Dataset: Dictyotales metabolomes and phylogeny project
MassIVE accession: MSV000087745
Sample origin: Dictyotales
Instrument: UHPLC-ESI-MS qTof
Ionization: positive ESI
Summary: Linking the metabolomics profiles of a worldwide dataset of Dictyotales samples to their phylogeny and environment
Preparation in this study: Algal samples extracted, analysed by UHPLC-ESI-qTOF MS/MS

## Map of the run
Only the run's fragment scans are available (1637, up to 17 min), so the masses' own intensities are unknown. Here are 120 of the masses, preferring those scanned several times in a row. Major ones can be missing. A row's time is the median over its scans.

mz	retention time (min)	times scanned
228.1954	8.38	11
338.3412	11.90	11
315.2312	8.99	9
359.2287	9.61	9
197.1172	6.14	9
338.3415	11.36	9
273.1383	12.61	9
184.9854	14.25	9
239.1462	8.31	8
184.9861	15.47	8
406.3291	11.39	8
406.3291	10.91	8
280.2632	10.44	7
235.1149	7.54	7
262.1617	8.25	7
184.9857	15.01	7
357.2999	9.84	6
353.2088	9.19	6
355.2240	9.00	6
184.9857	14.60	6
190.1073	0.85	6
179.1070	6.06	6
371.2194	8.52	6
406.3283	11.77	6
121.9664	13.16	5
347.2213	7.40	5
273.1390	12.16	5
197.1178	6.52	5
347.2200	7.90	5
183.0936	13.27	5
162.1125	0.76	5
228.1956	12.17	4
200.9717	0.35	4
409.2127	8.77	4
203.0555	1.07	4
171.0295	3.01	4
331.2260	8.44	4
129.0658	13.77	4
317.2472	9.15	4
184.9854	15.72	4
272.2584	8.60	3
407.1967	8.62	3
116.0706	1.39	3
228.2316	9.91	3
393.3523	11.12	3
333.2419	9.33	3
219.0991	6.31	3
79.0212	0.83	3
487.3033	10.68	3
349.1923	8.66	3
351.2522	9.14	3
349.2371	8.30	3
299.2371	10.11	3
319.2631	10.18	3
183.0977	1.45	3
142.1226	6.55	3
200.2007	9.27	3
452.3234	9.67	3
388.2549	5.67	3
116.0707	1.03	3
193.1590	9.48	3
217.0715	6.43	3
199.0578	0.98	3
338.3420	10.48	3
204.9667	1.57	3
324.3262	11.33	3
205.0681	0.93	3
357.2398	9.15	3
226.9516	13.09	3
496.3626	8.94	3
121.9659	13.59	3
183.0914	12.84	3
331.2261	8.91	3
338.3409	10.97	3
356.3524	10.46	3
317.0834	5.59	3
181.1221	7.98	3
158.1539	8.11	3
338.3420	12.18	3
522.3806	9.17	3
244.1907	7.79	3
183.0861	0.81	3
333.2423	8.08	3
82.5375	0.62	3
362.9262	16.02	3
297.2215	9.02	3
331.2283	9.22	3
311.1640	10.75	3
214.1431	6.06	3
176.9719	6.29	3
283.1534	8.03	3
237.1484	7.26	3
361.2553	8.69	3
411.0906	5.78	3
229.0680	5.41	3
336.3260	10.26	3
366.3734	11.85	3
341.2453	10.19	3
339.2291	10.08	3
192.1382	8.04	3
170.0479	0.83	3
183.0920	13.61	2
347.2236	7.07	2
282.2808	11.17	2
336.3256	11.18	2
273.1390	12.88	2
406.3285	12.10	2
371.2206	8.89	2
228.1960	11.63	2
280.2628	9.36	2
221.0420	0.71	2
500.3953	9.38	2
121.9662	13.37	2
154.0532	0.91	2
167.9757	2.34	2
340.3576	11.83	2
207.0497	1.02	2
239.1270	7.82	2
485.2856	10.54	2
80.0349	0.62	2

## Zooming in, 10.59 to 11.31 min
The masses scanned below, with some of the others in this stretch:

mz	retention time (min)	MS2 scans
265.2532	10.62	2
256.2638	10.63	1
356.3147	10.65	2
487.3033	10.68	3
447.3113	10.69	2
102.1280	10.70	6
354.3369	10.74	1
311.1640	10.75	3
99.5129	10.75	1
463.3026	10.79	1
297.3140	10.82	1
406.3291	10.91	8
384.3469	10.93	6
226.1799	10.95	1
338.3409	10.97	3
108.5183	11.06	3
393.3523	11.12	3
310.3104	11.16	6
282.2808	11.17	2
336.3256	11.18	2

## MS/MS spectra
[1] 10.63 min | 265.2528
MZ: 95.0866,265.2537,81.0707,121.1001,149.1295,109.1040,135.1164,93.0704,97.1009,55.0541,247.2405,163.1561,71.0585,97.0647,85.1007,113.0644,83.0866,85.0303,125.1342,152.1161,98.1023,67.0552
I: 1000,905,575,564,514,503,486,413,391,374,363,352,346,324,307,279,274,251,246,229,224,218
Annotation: Composition C18H33O+; not identified further.

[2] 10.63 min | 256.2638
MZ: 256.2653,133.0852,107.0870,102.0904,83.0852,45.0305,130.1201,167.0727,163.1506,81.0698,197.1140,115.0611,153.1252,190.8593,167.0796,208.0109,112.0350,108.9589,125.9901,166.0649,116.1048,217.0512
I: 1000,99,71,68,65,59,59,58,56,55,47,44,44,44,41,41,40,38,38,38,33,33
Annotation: Fragments with one fitting formula: 83.0852 C6H11+.

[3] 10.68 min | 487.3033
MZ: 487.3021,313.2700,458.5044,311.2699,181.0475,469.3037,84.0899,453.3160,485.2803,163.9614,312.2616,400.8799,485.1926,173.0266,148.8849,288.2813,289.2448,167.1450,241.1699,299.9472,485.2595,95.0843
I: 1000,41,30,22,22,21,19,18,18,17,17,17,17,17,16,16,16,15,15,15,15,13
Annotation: Ion formula probably C27H44NaO6+. Another ion of the same compound would help confirm this.

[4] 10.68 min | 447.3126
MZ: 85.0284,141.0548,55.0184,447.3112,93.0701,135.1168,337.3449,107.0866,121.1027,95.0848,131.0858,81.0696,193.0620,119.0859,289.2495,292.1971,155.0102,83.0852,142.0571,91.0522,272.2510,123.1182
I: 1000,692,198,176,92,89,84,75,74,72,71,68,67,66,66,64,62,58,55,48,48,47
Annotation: Ion formula probably C27H43O5+. A better scan would help confirm this. (p = 0.89).
Peak assignments:
  55.0184 = C3H3O+
  81.0696 = C6H9+
  83.0852 = C6H11+
  85.0284 = C4H5O2+
  93.0701 = C7H9+
  95.0848 = C7H11+
  119.0859 = C9H11+
  131.0858 = C10H11+
  135.1168 = C10H15+
  141.0548 = C7H9O3+
  447.3112 = C27H43O5+ (precursor)

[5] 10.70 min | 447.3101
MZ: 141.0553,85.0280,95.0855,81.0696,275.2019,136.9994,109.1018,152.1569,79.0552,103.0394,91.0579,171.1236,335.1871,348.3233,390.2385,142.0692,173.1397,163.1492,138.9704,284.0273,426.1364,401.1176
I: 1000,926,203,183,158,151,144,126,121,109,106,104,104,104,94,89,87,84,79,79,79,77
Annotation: Composition C27H43O5+; not identified further. (p = 0.94).
Peak assignments:
  81.0696 = C6H9+
  85.0280 = C4H5O2+
  95.0855 = C7H11+
  103.0394 = C4H7O3+
  109.1018 = C8H13+
  141.0553 = C7H9O3+
  275.2019 = C18H27O2+
  335.1871 = C19H27O5+

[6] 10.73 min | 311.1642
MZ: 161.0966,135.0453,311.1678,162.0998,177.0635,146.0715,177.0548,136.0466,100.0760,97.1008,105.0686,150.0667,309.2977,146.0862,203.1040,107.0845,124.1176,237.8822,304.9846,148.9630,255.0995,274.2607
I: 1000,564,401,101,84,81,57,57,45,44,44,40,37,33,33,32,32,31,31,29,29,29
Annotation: Tentatively Avobenzone, COc1ccc(C(=O)CC(=O)c2ccc(C(C)(C)C)cc2)cc1 (C20H22O3, [M+H]+). (p = 0.54). Likely class: Linear 1,3-diarylpropanoids. A better scan would help confirm this.
Peak assignments:
  97.1008 = C7H13+
  161.0966 = C11H13O+
  177.0548 = C10H9O3+
  311.1678 = C20H23O3+ (precursor)
Chance of each structure for C20H22O3 [M+H]+:
  Avobenzone, COc1ccc(C(=O)CC(=O)c2ccc(C(C)(C)C)cc2)cc1 0.54
  1-(4-tert-butylphenyl)-3-(3-methoxyphenyl)propane-1,3-dione, COc1cccc(C(=O)CC(=O)c2ccc(C(C)(C)C)cc2)c1 0.12
  1-(3-tert-butylphenyl)-3-(4-methoxyphenyl)propane-1,3-dione, COc1ccc(C(=O)CC(=O)c2cccc(C(C)(C)C)c2)cc1 0.04
  something else 0.30

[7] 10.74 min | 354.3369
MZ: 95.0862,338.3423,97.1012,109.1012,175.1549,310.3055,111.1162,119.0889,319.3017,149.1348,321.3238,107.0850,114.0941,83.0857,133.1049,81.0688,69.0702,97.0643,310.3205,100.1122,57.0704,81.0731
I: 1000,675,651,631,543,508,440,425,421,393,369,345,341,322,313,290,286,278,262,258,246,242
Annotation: Composition C22H44NO2+; not identified further.

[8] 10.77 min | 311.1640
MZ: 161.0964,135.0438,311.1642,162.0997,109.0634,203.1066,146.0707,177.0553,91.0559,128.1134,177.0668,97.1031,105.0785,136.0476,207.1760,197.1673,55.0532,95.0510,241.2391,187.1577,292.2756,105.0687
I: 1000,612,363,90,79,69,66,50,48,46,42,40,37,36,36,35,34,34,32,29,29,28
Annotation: Avobenzone, COc1ccc(C(=O)CC(=O)c2ccc(C(C)(C)C)cc2)cc1; C20H22O3, [M+H]+. No standard was run. (p = 0.93). Likely class: Linear 1,3-diarylpropanoids.
Peak assignments:
  135.0438 = C8H7O2+ methylenedioxybenzyl or methoxybenzoyl
  161.0964 = C11H13O+
  177.0553 = C10H9O3+
  203.1066 = C13H15O2+
  311.1642 = C20H23O3+ (precursor)
Chance of each structure for C20H22O3 [M+H]+:
  Avobenzone, COc1ccc(C(=O)CC(=O)c2ccc(C(C)(C)C)cc2)cc1 0.93
  something else 0.07

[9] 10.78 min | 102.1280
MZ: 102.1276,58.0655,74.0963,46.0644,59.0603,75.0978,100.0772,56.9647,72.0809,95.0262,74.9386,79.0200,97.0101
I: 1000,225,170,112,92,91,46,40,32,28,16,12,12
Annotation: Tentatively Triethylamine, CCN(CC)CC (C6H15N, [M+H]+). (p = 0.63). Likely class: Organonitrogen compounds. A better scan would help confirm this.
Peak assignments:
  46.0644 = C2H8N+
  58.0655 = C3H8N+
  72.0809 = C4H10N+
  74.0963 = C4H12N+
  102.1276 = C6H16N+ (precursor)
Chance of each structure for C6H15N [M+H]+:
  Triethylamine, CCN(CC)CC 0.63
  something else 0.37

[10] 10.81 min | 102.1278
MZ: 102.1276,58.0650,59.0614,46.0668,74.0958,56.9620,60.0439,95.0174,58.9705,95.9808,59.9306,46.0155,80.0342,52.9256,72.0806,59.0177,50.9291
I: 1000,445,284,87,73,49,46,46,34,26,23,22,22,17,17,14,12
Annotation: Tentatively Triethylamine, CCN(CC)CC (C6H15N, [M+H]+). (p = 0.63). Likely class: Organonitrogen compounds. A better scan would help confirm this.
Peak assignments:
  58.0650 = C3H8N+
  74.0958 = C4H12N+
  102.1276 = C6H16N+ (precursor)
Chance of each structure for C6H15N [M+H]+:
  Triethylamine, CCN(CC)CC 0.63
  something else 0.37

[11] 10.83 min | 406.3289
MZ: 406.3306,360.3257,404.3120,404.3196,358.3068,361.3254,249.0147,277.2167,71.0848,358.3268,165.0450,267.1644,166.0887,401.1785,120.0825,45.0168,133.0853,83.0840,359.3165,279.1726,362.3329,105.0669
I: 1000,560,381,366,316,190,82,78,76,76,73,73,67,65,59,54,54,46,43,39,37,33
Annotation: Composition C25H44NO3+; not identified further. A better scan would help confirm this.

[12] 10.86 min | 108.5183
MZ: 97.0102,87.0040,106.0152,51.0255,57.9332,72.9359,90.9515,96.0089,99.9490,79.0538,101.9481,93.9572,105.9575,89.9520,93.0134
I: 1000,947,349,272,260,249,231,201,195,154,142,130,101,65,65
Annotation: Not annotated.

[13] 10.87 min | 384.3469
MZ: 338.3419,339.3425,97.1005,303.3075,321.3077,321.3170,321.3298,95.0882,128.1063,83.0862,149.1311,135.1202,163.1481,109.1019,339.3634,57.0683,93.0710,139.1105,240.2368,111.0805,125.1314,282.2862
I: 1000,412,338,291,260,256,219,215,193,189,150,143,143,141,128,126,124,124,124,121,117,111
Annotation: Composition C23H46NO3+; not identified further.

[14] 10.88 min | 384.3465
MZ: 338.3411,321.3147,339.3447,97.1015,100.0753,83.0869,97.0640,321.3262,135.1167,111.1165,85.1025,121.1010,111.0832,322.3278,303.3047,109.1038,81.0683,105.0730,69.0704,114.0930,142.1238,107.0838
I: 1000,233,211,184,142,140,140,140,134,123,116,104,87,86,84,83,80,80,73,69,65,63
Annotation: Composition C23H46NO3+; not identified further. (p = 1.00).
Peak assignments:
  69.0704 = C5H9+
  97.0640 = C6H9O+
  97.1015 = C7H13+
  100.0753 = C5H10NO+
  111.1165 = C8H15+
  121.1010 = C9H13+
  135.1167 = C10H15+
  303.3047 = C22H39+
  321.3147 = C22H41O+
  338.3411 = C22H44NO+

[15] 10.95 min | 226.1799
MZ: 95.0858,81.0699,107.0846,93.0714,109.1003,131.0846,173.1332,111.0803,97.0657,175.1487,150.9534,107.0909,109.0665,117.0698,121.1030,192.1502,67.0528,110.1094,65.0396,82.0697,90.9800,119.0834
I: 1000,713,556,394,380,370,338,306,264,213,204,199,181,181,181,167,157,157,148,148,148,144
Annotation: Composition C13H24NO2+; not identified further. (p = 0.99).
Peak assignments:
  81.0699 = C6H9+
  95.0858 = C7H11+
  97.0657 = C6H9O+
  107.0846 = C8H11+
  109.1003 = C8H13+
  111.0803 = C7H11O+
  117.0698 = C9H9+
  131.0846 = C10H11+
  173.1332 = C13H17+
  192.1502 = C13H20O+•

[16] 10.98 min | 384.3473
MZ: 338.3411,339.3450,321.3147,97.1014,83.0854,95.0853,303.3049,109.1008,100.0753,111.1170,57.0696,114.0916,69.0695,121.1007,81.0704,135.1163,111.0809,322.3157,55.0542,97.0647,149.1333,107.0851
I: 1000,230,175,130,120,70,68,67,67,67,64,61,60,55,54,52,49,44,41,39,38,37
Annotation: C23H46NO3+; most likely C23H45NO3 as [M+H]+. No structure assigned. (p = 0.95).
Peak assignments:
  55.0542 = C4H7+
  57.0696 = C4H9+
  69.0695 = C5H9+
  81.0704 = C6H9+
  83.0854 = C6H11+
  95.0853 = C7H11+
  97.1014 = C7H13+
  100.0753 = C5H10NO+
  109.1008 = C8H13+
  111.0809 = C7H11O+
  111.1170 = C8H15+
  114.0916 = C6H12NO+
  121.1007 = C9H13+
  135.1163 = C10H15+
  303.3049 = C22H39+
  321.3147 = C22H41O+
  338.3411 = C22H44NO+
Chance of each structure for C23H45NO3 [M+H]+:
  23-amino-23-oxotricosanoic acid, NC(=O)CCCCCCCCCCCCCCCCCCCCCC(=O)O 0.09
  2-amino-8-oxotricosanoic acid, CCCCCCCCCCCCCCCC(=O)CCCCCC(N)C(=O)O 0.05
  something else 0.86

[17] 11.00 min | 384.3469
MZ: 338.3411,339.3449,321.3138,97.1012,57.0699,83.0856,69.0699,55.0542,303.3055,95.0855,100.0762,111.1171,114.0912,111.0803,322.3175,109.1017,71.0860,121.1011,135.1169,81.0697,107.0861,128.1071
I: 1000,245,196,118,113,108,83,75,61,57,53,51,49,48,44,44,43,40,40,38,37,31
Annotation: C23H46NO3+; most likely C23H45NO3 as [M+H]+. No structure assigned. (p = 0.94).
Peak assignments:
  55.0542 = C4H7+
  57.0699 = C4H9+
  69.0699 = C5H9+
  71.0860 = C5H11+
  83.0856 = C6H11+
  95.0855 = C7H11+
  97.1012 = C7H13+
  100.0762 = C5H10NO+
  109.1017 = C8H13+
  111.0803 = C7H11O+
  111.1171 = C8H15+
  114.0912 = C6H12NO+
  121.1011 = C9H13+
  135.1169 = C10H15+
  303.3055 = C22H39+
  321.3138 = C22H41O+
  338.3411 = C22H44NO+
Chance of each structure for C23H45NO3 [M+H]+:
  23-amino-23-oxotricosanoic acid, NC(=O)CCCCCCCCCCCCCCCCCCCCCC(=O)O 0.09
  2-amino-8-oxotricosanoic acid, CCCCCCCCCCCCCCCC(=O)CCCCCC(N)C(=O)O 0.05
  something else 0.86

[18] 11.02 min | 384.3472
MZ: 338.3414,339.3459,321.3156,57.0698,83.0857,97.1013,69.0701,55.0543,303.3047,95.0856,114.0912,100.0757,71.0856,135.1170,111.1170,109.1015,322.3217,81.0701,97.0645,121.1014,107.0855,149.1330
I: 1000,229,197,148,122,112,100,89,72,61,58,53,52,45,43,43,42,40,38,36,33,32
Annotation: C23H46NO3+; most likely C23H45NO3 as [M+H]+. No structure assigned. (p = 0.95). Likely class: Fatty Acyls.
Peak assignments:
  55.0543 = C4H7+
  57.0698 = C4H9+
  69.0701 = C5H9+
  71.0856 = C5H11+
  83.0857 = C6H11+
  95.0856 = C7H11+
  97.1013 = C7H13+
  100.0757 = C5H10NO+
  109.1015 = C8H13+
  111.1170 = C8H15+
  114.0912 = C6H12NO+
  135.1170 = C10H15+
  303.3047 = C22H39+
  321.3156 = C22H41O+
  338.3414 = C22H44NO+

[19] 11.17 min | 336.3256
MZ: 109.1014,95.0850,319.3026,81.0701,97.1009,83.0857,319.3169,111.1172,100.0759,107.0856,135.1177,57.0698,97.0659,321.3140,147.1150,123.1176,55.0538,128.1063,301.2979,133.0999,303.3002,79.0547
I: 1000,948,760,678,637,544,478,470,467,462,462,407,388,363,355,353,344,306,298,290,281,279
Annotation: Composition C22H42NO+; not identified further. (p = 0.94).
Peak assignments:
  55.0538 = C4H7+
  57.0698 = C4H9+
  79.0547 = C6H7+
  81.0701 = C6H9+
  83.0857 = C6H11+
  95.0850 = C7H11+
  97.1009 = C7H13+
  100.0759 = C5H10NO+
  107.0856 = C8H11+
  109.1014 = C8H13+
  111.1172 = C8H15+
  123.1176 = C9H15+
  128.1063 = C7H14NO+
  135.1177 = C10H15+

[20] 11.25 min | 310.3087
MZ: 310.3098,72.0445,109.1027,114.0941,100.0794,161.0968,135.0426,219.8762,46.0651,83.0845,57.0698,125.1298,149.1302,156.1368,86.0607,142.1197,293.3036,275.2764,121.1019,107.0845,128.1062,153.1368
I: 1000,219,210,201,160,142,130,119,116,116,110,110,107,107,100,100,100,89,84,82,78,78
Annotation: Tentatively the lipid FA 20:1 amide (C20H39NO, [M+H]+).

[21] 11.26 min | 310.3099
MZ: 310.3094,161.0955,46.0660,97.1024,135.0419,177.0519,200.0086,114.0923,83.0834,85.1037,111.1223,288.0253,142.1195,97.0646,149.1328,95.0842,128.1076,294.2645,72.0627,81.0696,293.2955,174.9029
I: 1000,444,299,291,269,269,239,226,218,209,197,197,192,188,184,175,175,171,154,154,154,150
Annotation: Ion formula probably C20H40NO+.

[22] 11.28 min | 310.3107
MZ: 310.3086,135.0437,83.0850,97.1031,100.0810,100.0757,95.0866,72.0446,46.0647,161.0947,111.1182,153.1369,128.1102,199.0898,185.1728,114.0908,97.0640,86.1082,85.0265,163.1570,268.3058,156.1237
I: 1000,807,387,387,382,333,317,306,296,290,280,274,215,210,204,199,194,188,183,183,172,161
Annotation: Fragments with one fitting formula: 83.0850 C6H11+, 72.0446 C3H6NO+, 46.0647 C2H8N+.

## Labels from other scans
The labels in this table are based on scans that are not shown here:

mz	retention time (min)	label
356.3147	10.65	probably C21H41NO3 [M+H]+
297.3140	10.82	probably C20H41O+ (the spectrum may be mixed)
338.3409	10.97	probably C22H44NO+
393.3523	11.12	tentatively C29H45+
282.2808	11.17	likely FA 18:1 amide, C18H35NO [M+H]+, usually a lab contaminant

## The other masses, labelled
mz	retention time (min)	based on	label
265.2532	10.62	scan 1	probably C18H33O+
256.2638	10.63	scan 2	no label
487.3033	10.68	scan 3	tentatively C27H44NaO6+
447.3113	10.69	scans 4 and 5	tentatively C27H43O5+
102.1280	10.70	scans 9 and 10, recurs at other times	tentatively Triethylamine, C6H15N [M+H]+, usually a lab contaminant (perhaps background, or a peak's tail)
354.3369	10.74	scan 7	probably C22H44NO2+
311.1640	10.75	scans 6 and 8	Avobenzone, C20H22O3 [M+H]+
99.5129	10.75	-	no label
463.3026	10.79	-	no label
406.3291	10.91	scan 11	probably C25H44NO3+
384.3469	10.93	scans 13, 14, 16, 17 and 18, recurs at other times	probably C23H45NO3 [M+H]+ (perhaps background, or a peak's tail)
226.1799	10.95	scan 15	C13H24NO2+
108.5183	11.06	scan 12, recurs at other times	no label (perhaps background, or a peak's tail)
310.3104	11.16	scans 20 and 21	tentatively FA 20:1 amide, C20H39NO [M+H]+, usually a lab contaminant
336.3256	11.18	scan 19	C22H42NO+